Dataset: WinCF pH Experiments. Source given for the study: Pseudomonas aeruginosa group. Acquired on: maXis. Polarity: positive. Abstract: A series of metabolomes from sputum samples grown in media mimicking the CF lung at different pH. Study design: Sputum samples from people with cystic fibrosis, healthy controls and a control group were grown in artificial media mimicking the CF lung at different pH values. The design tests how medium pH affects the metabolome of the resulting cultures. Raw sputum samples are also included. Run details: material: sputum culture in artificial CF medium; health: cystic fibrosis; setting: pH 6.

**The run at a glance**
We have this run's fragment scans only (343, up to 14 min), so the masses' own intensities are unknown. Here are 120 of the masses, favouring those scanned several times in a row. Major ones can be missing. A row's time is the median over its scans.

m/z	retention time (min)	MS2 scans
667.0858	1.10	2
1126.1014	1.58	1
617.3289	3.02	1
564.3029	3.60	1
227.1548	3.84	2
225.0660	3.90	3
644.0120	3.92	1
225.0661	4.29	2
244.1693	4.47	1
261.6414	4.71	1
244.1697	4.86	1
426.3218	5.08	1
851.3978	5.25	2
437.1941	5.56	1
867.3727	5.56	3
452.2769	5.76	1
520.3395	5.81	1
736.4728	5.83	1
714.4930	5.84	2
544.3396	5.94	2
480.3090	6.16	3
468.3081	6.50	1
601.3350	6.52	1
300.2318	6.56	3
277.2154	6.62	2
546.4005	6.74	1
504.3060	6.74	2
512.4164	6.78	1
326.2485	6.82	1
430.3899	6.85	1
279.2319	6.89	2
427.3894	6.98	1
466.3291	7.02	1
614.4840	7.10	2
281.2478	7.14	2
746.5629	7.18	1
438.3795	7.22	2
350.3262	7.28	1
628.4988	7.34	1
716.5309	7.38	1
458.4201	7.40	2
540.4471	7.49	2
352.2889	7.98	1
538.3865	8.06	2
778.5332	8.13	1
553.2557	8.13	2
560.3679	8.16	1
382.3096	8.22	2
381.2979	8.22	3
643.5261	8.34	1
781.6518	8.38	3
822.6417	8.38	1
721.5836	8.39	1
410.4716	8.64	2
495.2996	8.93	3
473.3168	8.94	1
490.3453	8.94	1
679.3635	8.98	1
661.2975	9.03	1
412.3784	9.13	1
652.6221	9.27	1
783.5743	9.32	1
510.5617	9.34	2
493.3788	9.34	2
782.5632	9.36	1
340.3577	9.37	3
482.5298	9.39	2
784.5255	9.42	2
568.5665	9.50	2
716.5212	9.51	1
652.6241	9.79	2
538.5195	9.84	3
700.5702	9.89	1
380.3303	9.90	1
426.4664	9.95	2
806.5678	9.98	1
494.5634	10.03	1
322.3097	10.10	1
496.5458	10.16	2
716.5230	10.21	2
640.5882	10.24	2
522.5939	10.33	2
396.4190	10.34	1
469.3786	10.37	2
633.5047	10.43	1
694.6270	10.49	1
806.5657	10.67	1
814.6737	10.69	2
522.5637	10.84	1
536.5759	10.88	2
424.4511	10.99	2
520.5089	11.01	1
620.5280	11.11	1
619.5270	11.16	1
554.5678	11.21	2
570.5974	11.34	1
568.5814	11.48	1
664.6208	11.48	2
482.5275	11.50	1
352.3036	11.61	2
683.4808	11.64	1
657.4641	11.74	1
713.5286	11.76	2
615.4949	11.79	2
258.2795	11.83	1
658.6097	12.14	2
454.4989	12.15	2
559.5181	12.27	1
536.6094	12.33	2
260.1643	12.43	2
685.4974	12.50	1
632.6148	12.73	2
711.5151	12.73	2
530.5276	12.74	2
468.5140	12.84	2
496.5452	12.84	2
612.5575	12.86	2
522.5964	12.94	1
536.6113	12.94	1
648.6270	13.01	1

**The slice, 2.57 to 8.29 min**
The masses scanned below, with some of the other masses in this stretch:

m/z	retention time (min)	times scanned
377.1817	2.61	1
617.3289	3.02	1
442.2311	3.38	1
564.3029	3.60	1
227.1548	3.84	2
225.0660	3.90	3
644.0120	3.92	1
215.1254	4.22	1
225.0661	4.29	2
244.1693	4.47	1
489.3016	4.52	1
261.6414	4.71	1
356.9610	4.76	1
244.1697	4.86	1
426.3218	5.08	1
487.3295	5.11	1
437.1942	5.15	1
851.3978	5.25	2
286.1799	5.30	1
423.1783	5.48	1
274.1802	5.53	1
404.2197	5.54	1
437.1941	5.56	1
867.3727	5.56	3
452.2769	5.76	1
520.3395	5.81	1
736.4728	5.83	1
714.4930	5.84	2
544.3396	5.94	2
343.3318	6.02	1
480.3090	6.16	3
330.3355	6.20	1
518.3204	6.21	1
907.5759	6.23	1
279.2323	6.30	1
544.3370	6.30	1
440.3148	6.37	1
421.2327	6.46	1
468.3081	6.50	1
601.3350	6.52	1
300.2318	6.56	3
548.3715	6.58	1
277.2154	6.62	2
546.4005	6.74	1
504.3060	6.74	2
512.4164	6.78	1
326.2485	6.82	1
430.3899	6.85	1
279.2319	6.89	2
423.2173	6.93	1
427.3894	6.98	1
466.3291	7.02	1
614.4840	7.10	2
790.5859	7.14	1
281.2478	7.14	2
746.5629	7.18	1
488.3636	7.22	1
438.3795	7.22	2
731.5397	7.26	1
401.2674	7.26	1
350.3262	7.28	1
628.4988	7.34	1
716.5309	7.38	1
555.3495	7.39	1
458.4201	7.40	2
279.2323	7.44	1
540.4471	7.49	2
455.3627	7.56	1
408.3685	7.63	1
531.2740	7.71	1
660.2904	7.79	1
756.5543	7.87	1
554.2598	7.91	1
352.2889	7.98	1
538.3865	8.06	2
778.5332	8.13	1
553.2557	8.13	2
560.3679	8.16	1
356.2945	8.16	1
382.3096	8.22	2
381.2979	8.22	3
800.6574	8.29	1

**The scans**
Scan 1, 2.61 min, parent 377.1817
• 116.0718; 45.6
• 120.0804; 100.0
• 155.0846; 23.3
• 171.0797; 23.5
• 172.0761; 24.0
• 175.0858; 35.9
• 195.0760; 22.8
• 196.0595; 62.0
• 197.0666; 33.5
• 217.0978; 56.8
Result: Tentative composition C18H25N4O5+.
Annotated peaks:
- 217.0978 C12H13N2O2+ (loss of C6H12N2O3)
- 197.0666 C7H9N4O3+ (loss of C11H16O2)
- 196.0595 C9H10NO4+ (loss of C9H15N3O)
- 195.0760 C9H11N2O3+ (loss of C9H14N2O2)
- 175.0858 C10H11N2O+
- 172.0761 C11H10NO+
- 171.0797 C12H11O+
- 155.0846 C12H11+
- 120.0804 C8H10N+
Possible structures for C18H24N4O5 [M+H]+ (probability):
- Phe-Asn-Pro, NC(=O)CC(NC(=O)C(N)Cc1ccccc1)C(=O)N1CCCC1C(=O)O: 0.29
- Asn-Phe-Pro, NC(=O)CC(N)C(=O)NC(Cc1ccccc1)C(=O)N1CCCC1C(=O)O: 0.17
- not listed: 0.54

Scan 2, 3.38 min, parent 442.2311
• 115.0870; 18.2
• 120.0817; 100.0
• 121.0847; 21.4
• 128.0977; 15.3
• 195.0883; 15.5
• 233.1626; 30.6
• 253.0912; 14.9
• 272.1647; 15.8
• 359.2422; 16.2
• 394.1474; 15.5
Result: By mass alone: 115.0870 C5H11N2O+. Formula: undetermined. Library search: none.

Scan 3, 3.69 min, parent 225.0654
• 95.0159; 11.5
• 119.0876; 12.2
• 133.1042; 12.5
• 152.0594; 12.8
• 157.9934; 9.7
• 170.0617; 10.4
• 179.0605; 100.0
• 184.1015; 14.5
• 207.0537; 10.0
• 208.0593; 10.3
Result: [M+H]+ of C13H8N2O2; best candidate, uncertain: phenazine-1-carboxylic acid, O=C(O)c1cccc2nc3ccccc3nc12.
Annotated peaks:
- 207.0537 C13H7N2O+ (loss of H2O)
- 179.0605 C12H7N2+ (loss of CH2O2)
Possible structures for C13H8N2O2 [M+H]+ (probability):
- phenazine-1-carboxylic acid, O=C(O)c1cccc2nc3ccccc3nc12: 0.57
- not listed: 0.43

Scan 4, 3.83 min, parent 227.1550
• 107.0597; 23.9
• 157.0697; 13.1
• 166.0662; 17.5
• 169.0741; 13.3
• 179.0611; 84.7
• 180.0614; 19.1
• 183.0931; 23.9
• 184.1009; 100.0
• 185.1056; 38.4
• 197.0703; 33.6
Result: Ion formula C15H19N2+; adduct and structure open. This scan alone may not settle the call. Some main peaks are unassigned, so the spectrum may be mixed.

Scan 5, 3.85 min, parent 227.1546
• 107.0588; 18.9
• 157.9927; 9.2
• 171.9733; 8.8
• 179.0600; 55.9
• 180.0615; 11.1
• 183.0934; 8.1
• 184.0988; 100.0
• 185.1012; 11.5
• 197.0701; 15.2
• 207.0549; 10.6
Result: [M+H]+ of C15H18N2; best candidate, uncertain: N-Isopropyl-N-phenyl-p-phenylenediamine, CC(C)Nc1ccc(Nc2ccccc2)cc1. Some main peaks are unassigned, so the spectrum may be mixed.

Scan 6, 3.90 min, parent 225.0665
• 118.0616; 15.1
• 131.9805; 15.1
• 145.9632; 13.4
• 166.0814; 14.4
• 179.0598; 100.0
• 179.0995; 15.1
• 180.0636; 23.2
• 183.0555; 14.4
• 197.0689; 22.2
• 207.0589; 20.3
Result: [M+H]+ of C13H8N2O2; best candidate, uncertain: phenazine-1-carboxylic acid, O=C(O)c1cccc2nc3ccccc3nc12. Some main peaks are unassigned, so the spectrum may be mixed.

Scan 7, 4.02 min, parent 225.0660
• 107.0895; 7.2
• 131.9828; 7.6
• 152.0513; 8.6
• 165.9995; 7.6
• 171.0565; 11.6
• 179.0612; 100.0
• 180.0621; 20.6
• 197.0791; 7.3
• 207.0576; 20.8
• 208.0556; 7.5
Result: [M+H]+ of C13H8N2O2; best candidate, uncertain: phenazine-1-carboxylic acid, O=C(O)c1cccc2nc3ccccc3nc12. Likely class: Diazanaphthalenes.
Annotated peaks:
- 179.0612 C12H7N2+ (loss of CH2O2)
Possible structures for C13H8N2O2 [M+H]+ (probability):
- phenazine-1-carboxylic acid, O=C(O)c1cccc2nc3ccccc3nc12: 0.57
- not listed: 0.43

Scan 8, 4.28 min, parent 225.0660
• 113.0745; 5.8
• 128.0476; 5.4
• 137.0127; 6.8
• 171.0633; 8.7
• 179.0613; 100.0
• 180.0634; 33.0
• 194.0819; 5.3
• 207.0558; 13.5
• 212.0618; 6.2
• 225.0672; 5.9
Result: C13H8N2O2, seen as [M+H]+; assigned to phenazine-1-carboxylic acid, O=C(O)c1cccc2nc3ccccc3nc12. Likely class: Diazanaphthalenes. This scan alone may not settle the call.
Annotated peaks:
- 225.0672 C13H9N2O2+ (precursor)
- 207.0558 C13H7N2O+ (loss of H2O)
- 179.0613 C12H7N2+ (loss of CH2O2)
Possible structures for C13H8N2O2 [M+H]+ (probability):
- phenazine-1-carboxylic acid, O=C(O)c1cccc2nc3ccccc3nc12: 0.90
- not listed: 0.10

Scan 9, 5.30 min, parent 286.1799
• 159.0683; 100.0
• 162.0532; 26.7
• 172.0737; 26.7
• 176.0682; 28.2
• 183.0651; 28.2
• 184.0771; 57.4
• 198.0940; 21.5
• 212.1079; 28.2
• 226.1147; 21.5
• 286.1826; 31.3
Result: Formula: undetermined. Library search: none.

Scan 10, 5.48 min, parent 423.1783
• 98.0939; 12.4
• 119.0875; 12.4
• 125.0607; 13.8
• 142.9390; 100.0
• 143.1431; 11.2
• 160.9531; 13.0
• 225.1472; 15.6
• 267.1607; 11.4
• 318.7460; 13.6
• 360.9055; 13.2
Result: Formula: undetermined. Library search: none.

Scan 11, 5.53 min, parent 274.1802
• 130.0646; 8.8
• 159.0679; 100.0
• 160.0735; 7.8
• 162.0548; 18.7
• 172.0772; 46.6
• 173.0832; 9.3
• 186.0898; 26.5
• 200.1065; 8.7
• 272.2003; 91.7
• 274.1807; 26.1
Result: Likely formula C17H23NO2 ([M+H]+, ion C17H24NO2+).

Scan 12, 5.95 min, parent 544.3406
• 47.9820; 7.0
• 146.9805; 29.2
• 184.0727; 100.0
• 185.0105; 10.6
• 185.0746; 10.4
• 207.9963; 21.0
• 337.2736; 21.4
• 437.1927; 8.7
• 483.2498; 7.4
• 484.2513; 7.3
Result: Likely formula C28H50NO7P ([M+H]+, ion C28H51NO7P+). Likely class: Glycerophospholipids.
Annotated peaks:
- 337.2736 C21H37O3+
- 184.0727 C5H15NO4P+

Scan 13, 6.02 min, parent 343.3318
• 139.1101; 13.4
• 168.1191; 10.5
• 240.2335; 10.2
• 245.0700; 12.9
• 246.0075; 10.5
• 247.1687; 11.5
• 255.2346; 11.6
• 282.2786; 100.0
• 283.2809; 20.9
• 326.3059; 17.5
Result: Ion formula C20H43N2O2+; adduct and structure open.
Annotated peaks:
- 326.3059 C20H40NO2+ (loss of NH3)
- 282.2786 C18H36NO+ (loss of C2H7NO)
- 240.2335 C15H30NO+ (loss of C5H13NO)
Possible structures for C20H42N2O2 [M+H]+ (probability):
- N-[2-(2-hydroxyethylamino)ethyl]hexadecanamide, CCCCCCCCCCCCCCCC(=O)NCCNCCO: 0.20
- not listed: 0.80

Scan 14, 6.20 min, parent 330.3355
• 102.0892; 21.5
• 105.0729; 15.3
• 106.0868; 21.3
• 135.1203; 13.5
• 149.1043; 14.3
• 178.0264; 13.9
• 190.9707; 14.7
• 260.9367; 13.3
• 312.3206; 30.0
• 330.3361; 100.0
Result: Tentative composition C20H44NO2+. This scan alone may not settle the call. Some main peaks are unassigned, so the spectrum may be mixed.

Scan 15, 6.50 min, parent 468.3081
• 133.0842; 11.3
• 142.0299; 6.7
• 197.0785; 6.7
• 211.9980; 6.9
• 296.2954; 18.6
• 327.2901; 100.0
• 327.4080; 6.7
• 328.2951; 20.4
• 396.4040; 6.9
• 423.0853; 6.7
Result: Ion formula C22H47NO7P+; adduct and structure open. Likely class: Glycerophospholipids.
Annotated peaks:
- 327.2901 C20H39O3+ (loss of C2H8NO4P)
- 296.2954 C19H38NO+ (loss of C3H9O6P)

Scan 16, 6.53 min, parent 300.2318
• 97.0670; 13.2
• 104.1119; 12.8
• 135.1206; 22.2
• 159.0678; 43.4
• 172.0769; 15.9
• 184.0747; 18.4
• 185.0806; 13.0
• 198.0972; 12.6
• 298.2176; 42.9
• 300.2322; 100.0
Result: Formula: undetermined. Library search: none.

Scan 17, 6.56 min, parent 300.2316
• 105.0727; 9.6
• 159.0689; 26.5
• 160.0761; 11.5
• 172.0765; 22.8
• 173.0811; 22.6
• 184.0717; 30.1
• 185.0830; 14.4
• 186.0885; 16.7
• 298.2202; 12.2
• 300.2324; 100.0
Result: Formula: undetermined. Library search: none.

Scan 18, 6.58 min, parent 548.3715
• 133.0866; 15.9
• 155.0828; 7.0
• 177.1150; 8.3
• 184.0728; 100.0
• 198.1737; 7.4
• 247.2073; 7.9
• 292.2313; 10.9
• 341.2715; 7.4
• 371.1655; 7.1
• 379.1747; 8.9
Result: Likely formula C28H54NO7P ([M+H]+, ion C28H55NO7P+). Likely class: Glycerophospholipids.
Annotated peaks:
- 184.0728 C5H15NO4P+
- 155.0828 C5H16O3P+

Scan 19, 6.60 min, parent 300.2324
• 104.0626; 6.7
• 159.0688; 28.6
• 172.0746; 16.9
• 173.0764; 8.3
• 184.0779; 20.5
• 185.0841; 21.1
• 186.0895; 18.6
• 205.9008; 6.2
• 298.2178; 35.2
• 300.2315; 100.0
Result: Ion formula C20H30NO+; adduct and structure open.

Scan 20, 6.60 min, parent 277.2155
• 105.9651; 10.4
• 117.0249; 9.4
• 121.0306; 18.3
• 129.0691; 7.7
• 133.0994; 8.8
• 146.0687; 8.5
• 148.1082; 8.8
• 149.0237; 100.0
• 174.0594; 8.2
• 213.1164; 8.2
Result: Tentative composition C18H29O2+. Some main peaks are unassigned, so the spectrum may be mixed.

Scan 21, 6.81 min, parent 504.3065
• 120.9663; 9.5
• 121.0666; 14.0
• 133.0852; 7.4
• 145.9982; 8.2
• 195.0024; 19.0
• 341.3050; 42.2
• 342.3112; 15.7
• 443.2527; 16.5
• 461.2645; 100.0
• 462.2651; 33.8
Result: Probably LPE 18:0, C23H48NO7P, as [M+Na]+.
Annotated peaks:
- 461.2645 C21H43NaO7P+ (loss of C2H5N)
- 443.2527 C21H41NaO6P+ (loss of C2H7NO)
- 341.3050 C21H41O3+ (loss of C2H7NNaO4P)
- 195.0024 C3H9NaO6P+
- 145.9982 C2H6NNaO3P+
- 133.0852 C6H13O3+

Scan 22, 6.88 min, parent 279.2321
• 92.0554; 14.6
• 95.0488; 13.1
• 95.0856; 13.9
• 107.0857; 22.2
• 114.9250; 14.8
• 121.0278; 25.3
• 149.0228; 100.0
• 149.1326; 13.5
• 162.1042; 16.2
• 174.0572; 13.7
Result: Tentative composition C18H31O2+. Some main peaks are unassigned, so the spectrum may be mixed.

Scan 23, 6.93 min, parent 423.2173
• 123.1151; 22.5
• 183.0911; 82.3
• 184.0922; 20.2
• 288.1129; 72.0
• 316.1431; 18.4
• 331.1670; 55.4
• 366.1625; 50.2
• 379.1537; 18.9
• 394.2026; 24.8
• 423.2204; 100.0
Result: Formula: undetermined. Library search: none.

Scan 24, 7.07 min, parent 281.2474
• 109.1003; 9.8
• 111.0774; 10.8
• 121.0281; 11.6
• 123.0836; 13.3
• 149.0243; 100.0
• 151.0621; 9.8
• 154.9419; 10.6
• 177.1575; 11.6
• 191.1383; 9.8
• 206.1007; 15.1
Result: Tentative composition C18H33O2+. Some main peaks are unassigned, so the spectrum may be mixed.

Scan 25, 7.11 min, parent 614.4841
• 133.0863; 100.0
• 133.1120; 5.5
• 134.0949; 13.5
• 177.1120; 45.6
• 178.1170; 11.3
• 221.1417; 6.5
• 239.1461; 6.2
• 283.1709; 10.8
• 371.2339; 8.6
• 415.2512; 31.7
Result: Likely formula C31H64O10 ([M+NH4]+, ion C31H68NO10+). Likely class: Organooxygen compounds.
Annotated peaks:
- 415.2512 C18H39O10+ (loss of C13H29N)
- 177.1120 C8H17O4+
- 133.0863 C6H13O3+
Possible structures for C31H64O10 [M+NH4]+ (probability):
- CCCCCCCCCCCCCOCCOCCOCCOCCOCCOCCOCCOCCOCCO: 0.20
- CC(C)CCCCCCCCCCOCCOCCOCCOCCOCCOCCOCCOCCOCCO: 0.03
- not listed: 0.77

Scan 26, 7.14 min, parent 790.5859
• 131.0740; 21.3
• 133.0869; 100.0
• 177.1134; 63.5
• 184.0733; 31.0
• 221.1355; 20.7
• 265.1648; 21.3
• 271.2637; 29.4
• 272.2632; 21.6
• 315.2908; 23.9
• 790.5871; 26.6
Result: Formula: undetermined. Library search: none.

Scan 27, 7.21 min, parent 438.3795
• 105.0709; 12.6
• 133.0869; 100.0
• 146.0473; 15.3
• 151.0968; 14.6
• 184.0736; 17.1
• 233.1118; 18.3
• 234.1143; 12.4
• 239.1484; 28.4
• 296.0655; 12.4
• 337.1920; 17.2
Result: Tentative composition C23H52NO6+.

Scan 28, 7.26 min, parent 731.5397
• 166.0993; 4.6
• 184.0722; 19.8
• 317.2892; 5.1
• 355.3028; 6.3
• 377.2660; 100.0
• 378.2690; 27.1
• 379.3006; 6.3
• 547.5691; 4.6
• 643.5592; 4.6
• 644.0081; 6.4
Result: Ion formula C42H76NaO8+; adduct and structure open. This scan alone may not settle the call.
Annotated peaks:
- 643.5592 C40H76NaO4+ (loss of C2O4)
- 379.3006 C27H39O+

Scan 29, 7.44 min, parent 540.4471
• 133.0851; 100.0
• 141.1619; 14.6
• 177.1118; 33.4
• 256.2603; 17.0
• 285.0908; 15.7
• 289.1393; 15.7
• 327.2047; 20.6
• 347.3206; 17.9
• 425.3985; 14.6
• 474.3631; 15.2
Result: Likely formula C28H58O8 ([M+NH4]+, ion C28H62NO8+). Some main peaks are unassigned, so the spectrum may be mixed.

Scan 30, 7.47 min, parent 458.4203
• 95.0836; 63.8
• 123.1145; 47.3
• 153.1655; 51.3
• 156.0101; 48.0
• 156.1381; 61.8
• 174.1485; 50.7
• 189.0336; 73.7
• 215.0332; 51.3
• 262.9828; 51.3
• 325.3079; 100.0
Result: Tentative composition C27H56NO4+.

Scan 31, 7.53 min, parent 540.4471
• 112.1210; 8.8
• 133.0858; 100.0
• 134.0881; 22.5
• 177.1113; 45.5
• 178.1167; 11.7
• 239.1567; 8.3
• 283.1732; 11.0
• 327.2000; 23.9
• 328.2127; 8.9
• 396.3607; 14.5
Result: Likely formula C28H58O8 ([M+NH4]+, ion C28H62NO8+). Likely class: Organooxygen compounds.
Annotated peaks:
- 327.2000 C14H31O8+
- 283.1732 C12H27O7+
Possible structures for C28H58O8 [M+NH4]+ (probability):
- CCCCCCCCCCCCCCOCCOCCOCCOCCOCCOCCOCCO: 0.38
- not listed: 0.62

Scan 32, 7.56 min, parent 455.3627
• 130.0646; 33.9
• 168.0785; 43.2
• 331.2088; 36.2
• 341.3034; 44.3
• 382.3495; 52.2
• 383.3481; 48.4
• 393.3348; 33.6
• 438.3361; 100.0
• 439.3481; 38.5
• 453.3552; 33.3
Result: Tentative composition C29H47N2O2+. Some main peaks are unassigned, so the spectrum may be mixed.

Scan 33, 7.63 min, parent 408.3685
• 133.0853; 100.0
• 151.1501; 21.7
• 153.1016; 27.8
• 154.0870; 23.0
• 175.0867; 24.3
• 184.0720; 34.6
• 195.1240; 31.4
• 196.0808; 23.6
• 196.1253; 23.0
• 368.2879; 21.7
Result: By mass alone: 154.0870 C8H12NO2+. Formula: undetermined. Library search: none.

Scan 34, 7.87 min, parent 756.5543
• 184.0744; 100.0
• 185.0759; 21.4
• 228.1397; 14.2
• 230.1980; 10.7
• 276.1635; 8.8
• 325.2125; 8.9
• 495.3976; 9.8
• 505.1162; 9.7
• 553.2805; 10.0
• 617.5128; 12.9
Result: Lipid: PC 34:3 (C42H78NO8P, [M+H]+).
Annotated peaks:
- 617.5128 C39H69O5+ (loss of C3H10NO3P)
- 495.3976 C30H56O3P+
- 325.2125 C15H34O5P+

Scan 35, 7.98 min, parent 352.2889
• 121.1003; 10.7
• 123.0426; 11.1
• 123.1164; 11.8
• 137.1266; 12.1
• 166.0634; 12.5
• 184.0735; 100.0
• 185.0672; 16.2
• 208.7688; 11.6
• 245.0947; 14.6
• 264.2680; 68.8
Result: By mass alone: 123.1164 C9H15+, 121.1003 C9H13+. Formula: undetermined. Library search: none.

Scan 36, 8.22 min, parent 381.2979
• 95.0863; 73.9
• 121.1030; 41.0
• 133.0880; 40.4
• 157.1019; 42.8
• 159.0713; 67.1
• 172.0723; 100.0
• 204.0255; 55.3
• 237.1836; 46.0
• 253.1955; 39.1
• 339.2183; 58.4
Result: By mass alone: 157.1019 C12H13+, 95.0863 C7H11+. Formula: undetermined. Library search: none.

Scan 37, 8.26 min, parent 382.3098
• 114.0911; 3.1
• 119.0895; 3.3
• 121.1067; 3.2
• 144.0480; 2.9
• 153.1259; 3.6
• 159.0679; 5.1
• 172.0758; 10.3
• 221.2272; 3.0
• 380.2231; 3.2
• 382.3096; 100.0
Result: Formula: undetermined. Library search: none.

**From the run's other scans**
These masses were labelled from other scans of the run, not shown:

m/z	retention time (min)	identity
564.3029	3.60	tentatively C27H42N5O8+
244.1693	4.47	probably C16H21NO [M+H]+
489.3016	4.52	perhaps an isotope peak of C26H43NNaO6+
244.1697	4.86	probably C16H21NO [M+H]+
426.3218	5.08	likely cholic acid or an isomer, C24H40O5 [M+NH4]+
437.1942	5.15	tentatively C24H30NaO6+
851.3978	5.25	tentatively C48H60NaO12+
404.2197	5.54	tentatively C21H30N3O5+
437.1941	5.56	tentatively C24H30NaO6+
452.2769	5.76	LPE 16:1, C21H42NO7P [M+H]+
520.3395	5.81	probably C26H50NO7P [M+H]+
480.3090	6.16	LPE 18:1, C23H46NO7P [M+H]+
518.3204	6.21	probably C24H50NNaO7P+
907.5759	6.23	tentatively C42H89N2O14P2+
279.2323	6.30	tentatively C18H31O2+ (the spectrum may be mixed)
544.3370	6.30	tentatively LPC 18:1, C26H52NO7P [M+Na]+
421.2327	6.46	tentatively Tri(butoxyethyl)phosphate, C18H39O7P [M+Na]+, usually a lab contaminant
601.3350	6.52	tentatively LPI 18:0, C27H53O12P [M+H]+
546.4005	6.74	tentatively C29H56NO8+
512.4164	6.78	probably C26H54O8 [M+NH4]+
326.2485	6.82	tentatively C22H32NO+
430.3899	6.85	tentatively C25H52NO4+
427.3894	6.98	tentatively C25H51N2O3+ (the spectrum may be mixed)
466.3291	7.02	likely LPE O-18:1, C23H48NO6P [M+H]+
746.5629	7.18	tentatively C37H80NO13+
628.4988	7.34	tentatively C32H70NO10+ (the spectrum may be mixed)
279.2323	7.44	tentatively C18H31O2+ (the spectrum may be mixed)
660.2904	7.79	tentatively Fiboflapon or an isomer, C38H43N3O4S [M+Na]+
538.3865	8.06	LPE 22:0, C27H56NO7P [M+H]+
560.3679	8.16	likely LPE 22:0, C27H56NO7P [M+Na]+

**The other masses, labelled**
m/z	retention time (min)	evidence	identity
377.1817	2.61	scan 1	tentatively C18H25N4O5+
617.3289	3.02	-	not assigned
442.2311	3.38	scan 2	not assigned
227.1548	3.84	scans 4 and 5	tentatively N-Isopropyl-N-phenyl-p-phenylenediamine, C15H18N2 [M+H]+ (the spectrum may be mixed), usually a lab contaminant
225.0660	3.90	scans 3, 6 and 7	tentatively phenazine-1-carboxylic acid, C13H8N2O2 [M+H]+
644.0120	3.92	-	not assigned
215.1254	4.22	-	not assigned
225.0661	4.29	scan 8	likely phenazine-1-carboxylic acid, C13H8N2O2 [M+H]+
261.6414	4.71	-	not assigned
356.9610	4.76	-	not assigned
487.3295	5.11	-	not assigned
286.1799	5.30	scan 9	not assigned
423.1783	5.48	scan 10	not assigned
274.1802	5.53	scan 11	probably C17H23NO2 [M+H]+
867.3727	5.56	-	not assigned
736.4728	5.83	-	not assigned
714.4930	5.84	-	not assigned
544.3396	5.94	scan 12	probably C28H50NO7P [M+H]+
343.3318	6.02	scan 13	C20H43N2O2+
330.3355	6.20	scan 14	tentatively C20H44NO2+ (the spectrum may be mixed)
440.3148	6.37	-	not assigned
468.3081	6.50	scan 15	C22H47NO7P+
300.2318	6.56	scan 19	probably C20H30NO+
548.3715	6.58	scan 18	probably C28H54NO7P [M+H]+
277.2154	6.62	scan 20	tentatively C18H29O2+ (the spectrum may be mixed)
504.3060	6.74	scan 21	likely LPE 18:0, C23H48NO7P [M+Na]+
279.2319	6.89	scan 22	tentatively C18H31O2+ (the spectrum may be mixed)
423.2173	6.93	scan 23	not assigned
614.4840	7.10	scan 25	probably C31H64O10 [M+NH4]+
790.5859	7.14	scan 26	not assigned
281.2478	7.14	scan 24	tentatively C18H33O2+ (the spectrum may be mixed)
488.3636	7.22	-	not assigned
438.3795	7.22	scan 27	tentatively C23H52NO6+
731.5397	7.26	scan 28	probably C42H76NaO8+
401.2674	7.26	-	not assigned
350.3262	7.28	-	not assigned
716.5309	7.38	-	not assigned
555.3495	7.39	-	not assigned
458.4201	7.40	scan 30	tentatively C27H56NO4+
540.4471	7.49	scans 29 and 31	probably C28H58O8 [M+NH4]+ (the spectrum may be mixed)
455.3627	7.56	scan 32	tentatively C29H47N2O2+ (the spectrum may be mixed)
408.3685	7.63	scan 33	not assigned
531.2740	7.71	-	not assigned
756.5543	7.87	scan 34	PC 34:3, C42H78NO8P [M+H]+
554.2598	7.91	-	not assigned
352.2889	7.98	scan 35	not assigned
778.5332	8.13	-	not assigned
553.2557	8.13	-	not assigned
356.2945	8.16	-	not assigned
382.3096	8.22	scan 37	not assigned
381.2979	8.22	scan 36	not assigned
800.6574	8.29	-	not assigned